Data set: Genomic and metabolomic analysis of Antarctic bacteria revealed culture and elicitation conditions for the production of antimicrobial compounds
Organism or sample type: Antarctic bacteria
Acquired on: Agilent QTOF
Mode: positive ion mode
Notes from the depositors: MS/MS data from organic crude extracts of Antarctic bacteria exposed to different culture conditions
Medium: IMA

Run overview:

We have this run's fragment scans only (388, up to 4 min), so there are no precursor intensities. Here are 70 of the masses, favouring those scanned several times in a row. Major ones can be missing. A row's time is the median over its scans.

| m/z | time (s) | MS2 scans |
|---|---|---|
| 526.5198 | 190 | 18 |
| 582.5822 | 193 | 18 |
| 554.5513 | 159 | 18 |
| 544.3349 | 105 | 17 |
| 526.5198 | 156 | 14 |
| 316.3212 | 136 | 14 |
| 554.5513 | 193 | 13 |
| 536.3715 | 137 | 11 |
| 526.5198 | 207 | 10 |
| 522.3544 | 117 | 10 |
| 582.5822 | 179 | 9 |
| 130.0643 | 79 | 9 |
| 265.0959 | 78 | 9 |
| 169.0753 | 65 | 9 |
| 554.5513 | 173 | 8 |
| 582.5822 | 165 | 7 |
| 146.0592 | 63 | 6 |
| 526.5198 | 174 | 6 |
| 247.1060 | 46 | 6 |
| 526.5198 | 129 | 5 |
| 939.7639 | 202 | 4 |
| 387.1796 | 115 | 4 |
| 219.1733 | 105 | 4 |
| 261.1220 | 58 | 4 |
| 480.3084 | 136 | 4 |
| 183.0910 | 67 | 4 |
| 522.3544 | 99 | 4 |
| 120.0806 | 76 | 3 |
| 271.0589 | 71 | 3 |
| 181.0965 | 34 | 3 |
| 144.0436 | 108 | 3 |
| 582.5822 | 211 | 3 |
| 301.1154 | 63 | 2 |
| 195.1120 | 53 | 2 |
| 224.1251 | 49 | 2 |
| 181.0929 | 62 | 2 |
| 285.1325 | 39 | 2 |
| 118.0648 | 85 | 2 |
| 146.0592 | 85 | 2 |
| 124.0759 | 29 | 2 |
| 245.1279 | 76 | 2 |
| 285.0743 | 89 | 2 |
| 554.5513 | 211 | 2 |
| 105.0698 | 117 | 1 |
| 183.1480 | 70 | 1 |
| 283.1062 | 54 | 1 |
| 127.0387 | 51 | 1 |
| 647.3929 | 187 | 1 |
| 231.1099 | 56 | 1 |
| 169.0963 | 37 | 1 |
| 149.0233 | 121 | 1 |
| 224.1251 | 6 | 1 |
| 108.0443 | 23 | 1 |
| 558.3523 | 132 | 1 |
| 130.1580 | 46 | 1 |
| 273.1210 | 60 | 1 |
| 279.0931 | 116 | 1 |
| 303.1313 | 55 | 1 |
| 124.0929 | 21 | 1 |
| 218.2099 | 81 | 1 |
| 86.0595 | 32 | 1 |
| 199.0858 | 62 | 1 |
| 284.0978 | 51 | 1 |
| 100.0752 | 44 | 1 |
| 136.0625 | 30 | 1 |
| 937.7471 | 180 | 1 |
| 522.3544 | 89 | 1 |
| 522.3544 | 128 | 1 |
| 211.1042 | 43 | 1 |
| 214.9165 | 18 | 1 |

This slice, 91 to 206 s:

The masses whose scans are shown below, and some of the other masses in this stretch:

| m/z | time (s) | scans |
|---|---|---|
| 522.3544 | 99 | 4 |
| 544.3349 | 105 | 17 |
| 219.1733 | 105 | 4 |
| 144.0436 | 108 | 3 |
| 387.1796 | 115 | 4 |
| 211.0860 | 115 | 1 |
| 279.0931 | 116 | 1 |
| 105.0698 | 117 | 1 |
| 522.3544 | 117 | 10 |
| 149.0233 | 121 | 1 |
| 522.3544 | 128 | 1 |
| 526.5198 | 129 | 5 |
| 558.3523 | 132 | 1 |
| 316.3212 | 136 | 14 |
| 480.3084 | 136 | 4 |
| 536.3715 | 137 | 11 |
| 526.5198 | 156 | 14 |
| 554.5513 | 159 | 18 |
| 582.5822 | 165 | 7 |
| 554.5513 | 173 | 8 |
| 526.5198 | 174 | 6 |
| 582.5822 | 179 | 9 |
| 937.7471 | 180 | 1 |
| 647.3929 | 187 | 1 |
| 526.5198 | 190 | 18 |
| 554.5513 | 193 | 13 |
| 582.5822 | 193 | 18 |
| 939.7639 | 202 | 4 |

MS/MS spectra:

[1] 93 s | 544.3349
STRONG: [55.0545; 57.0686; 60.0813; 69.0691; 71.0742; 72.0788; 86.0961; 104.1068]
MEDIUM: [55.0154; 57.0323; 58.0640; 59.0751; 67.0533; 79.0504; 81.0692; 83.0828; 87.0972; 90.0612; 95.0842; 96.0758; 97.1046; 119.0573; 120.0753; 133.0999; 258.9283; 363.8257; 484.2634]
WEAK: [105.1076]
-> C26H52NNaO7P+; most likely C26H52NO7P as [M+Na]+. No structure assigned. Estimated probability 0.80. Likely class: Glycerophospholipids.
Peak assignments: 55.0154: CH4NaO+; 55.0545: C4H7+; 57.0323: C3H5O+; 57.0686: C4H9+; 58.0640: C3H8N+; 60.0813: C3H10N+; 67.0533: C5H7+; 69.0691: C5H9+; 81.0692: C6H9+; 86.0961: C5H12N+; 104.1068: C5H14NO+

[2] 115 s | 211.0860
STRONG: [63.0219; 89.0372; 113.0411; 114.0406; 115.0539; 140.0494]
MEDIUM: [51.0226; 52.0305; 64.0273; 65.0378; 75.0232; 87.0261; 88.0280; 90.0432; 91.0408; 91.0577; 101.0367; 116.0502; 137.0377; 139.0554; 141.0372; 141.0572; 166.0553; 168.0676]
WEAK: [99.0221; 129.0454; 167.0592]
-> C13H11N2O+; most likely C13H10N2O as [M+H]+. No structure assigned. Estimated probability 0.86.
Peak assignments: 51.0226: C4H3+; 63.0219: C5H3+; 65.0378: C5H5+; 89.0372: C7H5+; 101.0367: C8H5+; 115.0539: C9H7+ loss of C4H4N2O; 116.0502: C8H6N+ loss of C5H5NO; 129.0454: C8H5N2+ loss of C5H6O; 139.0554: C11H7+ loss of C2H4N2O; 140.0494: C10H6N+ loss of C3H5NO

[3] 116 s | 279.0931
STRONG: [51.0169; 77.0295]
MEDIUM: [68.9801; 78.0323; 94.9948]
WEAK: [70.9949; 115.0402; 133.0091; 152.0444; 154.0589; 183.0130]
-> Tentative composition C18H16OP+. A better scan would help confirm this. Much of the strong signal is not assigned to this ion.

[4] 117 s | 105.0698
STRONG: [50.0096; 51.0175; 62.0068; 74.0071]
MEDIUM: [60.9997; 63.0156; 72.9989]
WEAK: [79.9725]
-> The ion is C8H9+. Much of the strong signal is not assigned to this ion.

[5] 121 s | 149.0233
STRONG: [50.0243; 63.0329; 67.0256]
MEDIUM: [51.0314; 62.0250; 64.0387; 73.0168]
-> Tentative composition C8H5O3+. A better scan would help confirm this. Much of the strong signal is not assigned to this ion.

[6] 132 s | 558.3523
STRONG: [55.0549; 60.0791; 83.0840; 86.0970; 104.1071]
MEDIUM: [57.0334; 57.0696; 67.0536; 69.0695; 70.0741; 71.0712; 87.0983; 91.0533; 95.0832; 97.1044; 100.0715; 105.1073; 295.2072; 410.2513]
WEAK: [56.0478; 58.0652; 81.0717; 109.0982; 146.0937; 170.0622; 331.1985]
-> A weak lead: LPC 19:1, C27H54NO7P, [M+Na]+. Estimated probability 0.72.
Peak assignments: 55.0549: C4H7+; 57.0334: C3H5O+; 57.0696: C4H9+; 60.0791: C3H10N+; 67.0536: C5H7+; 69.0695: C5H9+; 83.0840: C6H11+; 86.0970: C5H12N+; 91.0533: C7H7+; 104.1071: C5H14NO+; 146.0937: C8H13NNa+; 295.2072: C21H27O+

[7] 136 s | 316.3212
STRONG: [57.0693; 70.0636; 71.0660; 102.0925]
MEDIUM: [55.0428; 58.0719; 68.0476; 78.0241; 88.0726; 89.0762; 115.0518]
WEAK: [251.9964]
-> [M+H]+ of C19H41NO2; a weak lead is 2-[2-hydroxyethyl(pentadecyl)amino]ethanol, CCCCCCCCCCCCCCCN(CCO)CCO or something close to it. Estimated probability 0.51. Likely class: Organonitrogen compounds. A better scan would help confirm this.
Peak assignments: 57.0693: C4H9+; 70.0636: C4H8N+; 102.0925: C5H12NO+

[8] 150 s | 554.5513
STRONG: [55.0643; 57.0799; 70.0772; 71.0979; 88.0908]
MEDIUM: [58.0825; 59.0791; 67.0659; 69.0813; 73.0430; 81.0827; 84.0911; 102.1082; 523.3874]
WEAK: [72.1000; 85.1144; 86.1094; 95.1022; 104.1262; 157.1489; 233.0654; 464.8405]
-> Tentative composition C35H72NO3+. A better scan would help confirm this. Much of the strong signal is not assigned to this ion.

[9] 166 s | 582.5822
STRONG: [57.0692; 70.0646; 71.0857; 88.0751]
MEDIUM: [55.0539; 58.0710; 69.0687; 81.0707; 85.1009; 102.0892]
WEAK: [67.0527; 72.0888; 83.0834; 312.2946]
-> Candidate ion formulas, none certain: C37H76NO3+ 0.75. Top candidate: [M+H]+ of C37H75NO3. If C37H76NO3+: peaks explained: 88.0751 C4H10NO+, 85.1009 C6H13+, 81.0707 C6H9+, 71.0857 C5H11+, 70.0646 C4H8N+, 69.0687 C5H9+, 57.0692 C4H9+, 55.0539 C4H7+.

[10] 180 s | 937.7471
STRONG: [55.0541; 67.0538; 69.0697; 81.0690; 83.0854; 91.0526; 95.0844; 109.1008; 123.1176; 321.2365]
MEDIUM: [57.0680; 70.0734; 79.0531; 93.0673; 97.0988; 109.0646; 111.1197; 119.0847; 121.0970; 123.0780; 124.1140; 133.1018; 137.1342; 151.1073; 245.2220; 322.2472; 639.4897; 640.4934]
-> Tentative composition C57H102NaO8+. Estimated probability 0.59.
Peak assignments: 55.0541: C4H7+; 67.0538: C5H7+; 69.0697: C5H9+; 81.0690: C6H9+; 83.0854: C6H11+; 109.0646: C7H9O+; 109.1008: C8H13+; 119.0847: C9H11+; 123.0780: C6H12NaO+; 123.1176: C9H15+; 133.1018: C10H13+; 151.1073: C8H16NaO+; 321.2365: C18H34NaO3+

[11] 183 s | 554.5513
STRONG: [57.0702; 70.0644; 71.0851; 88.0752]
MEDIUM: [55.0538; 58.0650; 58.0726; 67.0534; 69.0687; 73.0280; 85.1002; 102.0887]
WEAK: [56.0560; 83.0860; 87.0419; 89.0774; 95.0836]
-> Tentative composition C35H72NO3+. Estimated probability 0.88.
Peak assignments: 55.0538: C4H7+; 57.0702: C4H9+; 67.0534: C5H7+; 69.0687: C5H9+; 71.0851: C5H11+; 73.0280: C3H5O2+; 83.0860: C6H11+; 85.1002: C6H13+

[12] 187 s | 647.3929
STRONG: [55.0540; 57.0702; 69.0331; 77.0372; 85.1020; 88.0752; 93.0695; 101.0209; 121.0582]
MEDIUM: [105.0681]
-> By mass alone: 88.0752 C4H10NO+, 85.1020 C6H13+, 57.0702 C4H9+, 55.0540 C4H7+.

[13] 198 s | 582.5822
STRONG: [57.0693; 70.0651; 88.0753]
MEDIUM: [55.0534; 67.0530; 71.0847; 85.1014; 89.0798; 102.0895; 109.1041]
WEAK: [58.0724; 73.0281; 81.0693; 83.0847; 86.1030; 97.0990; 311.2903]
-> Candidate ion formulas, none certain: C37H76NO3+ 0.75. Top candidate: [M+H]+ of C37H75NO3. If C37H76NO3+: peaks explained: 102.0895 C5H12NO+, 88.0753 C4H10NO+, 85.1014 C6H13+, 83.0847 C6H11+, 81.0693 C6H9+, 71.0847 C5H11+, 70.0651 C4H8N+, 67.0530 C5H7+, 57.0693 C4H9+, 55.0534 C4H7+.

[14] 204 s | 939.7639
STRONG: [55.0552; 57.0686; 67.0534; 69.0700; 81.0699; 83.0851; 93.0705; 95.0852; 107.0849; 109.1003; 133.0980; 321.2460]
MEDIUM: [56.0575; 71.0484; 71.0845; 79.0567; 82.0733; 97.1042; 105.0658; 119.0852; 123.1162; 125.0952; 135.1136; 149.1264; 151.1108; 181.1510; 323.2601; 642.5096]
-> C57H104NaO8+; most likely C57H104O8 as [M+Na]+. No structure assigned. Estimated probability 0.78.
Peak assignments: 55.0552: C4H7+; 57.0686: C4H9+; 67.0534: C5H7+; 69.0700: C5H9+; 71.0484: C4H7O+; 71.0845: C5H11+; 81.0699: C6H9+; 83.0851: C6H11+; 93.0705: C7H9+; 95.0852: C7H11+; 107.0849: C8H11+; 109.1003: C8H13+; 119.0852: C9H11+; 123.1162: C9H15+; 125.0952: C8H13O+; 151.1108: C10H15O+; 323.2601: C20H35O3+

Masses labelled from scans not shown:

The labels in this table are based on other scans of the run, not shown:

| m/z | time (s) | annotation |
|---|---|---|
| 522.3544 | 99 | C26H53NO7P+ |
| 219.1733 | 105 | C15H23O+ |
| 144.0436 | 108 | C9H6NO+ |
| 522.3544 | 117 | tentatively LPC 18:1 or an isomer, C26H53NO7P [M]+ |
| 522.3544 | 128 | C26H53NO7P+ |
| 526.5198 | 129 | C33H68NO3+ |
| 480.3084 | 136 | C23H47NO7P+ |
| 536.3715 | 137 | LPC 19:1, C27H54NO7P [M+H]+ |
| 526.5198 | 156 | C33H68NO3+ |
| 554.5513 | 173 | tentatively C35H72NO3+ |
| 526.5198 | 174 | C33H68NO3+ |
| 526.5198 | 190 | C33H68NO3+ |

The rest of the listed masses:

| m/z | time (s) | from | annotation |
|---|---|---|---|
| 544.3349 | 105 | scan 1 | probably C26H52NO7P [M+Na]+ |
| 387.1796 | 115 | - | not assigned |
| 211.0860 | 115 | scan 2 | probably C13H10N2O [M+H]+ |
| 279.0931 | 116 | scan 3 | tentatively C18H16OP+ (the spectrum may be mixed) |
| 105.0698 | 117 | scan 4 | probably C8H9+ (the spectrum may be mixed) |
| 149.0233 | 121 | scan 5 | tentatively C8H5O3+ (the spectrum may be mixed) |
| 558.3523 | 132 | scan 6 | tentatively LPC 19:1, C27H54NO7P [M+Na]+ |
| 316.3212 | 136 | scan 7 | tentatively 2-[2-hydroxyethyl(pentadecyl)amino]ethanol or an isomer, C19H41NO2 [M+H]+, usually a lab contaminant |
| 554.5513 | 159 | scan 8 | tentatively C35H72NO3+ (the spectrum may be mixed) |
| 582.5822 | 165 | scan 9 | not assigned |
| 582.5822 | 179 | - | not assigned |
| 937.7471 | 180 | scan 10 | tentatively C57H102NaO8+ |
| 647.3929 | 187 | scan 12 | not assigned |
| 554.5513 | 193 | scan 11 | tentatively C35H72NO3+ |
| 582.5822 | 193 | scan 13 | not assigned |
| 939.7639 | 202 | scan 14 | probably C57H104O8 [M+Na]+ |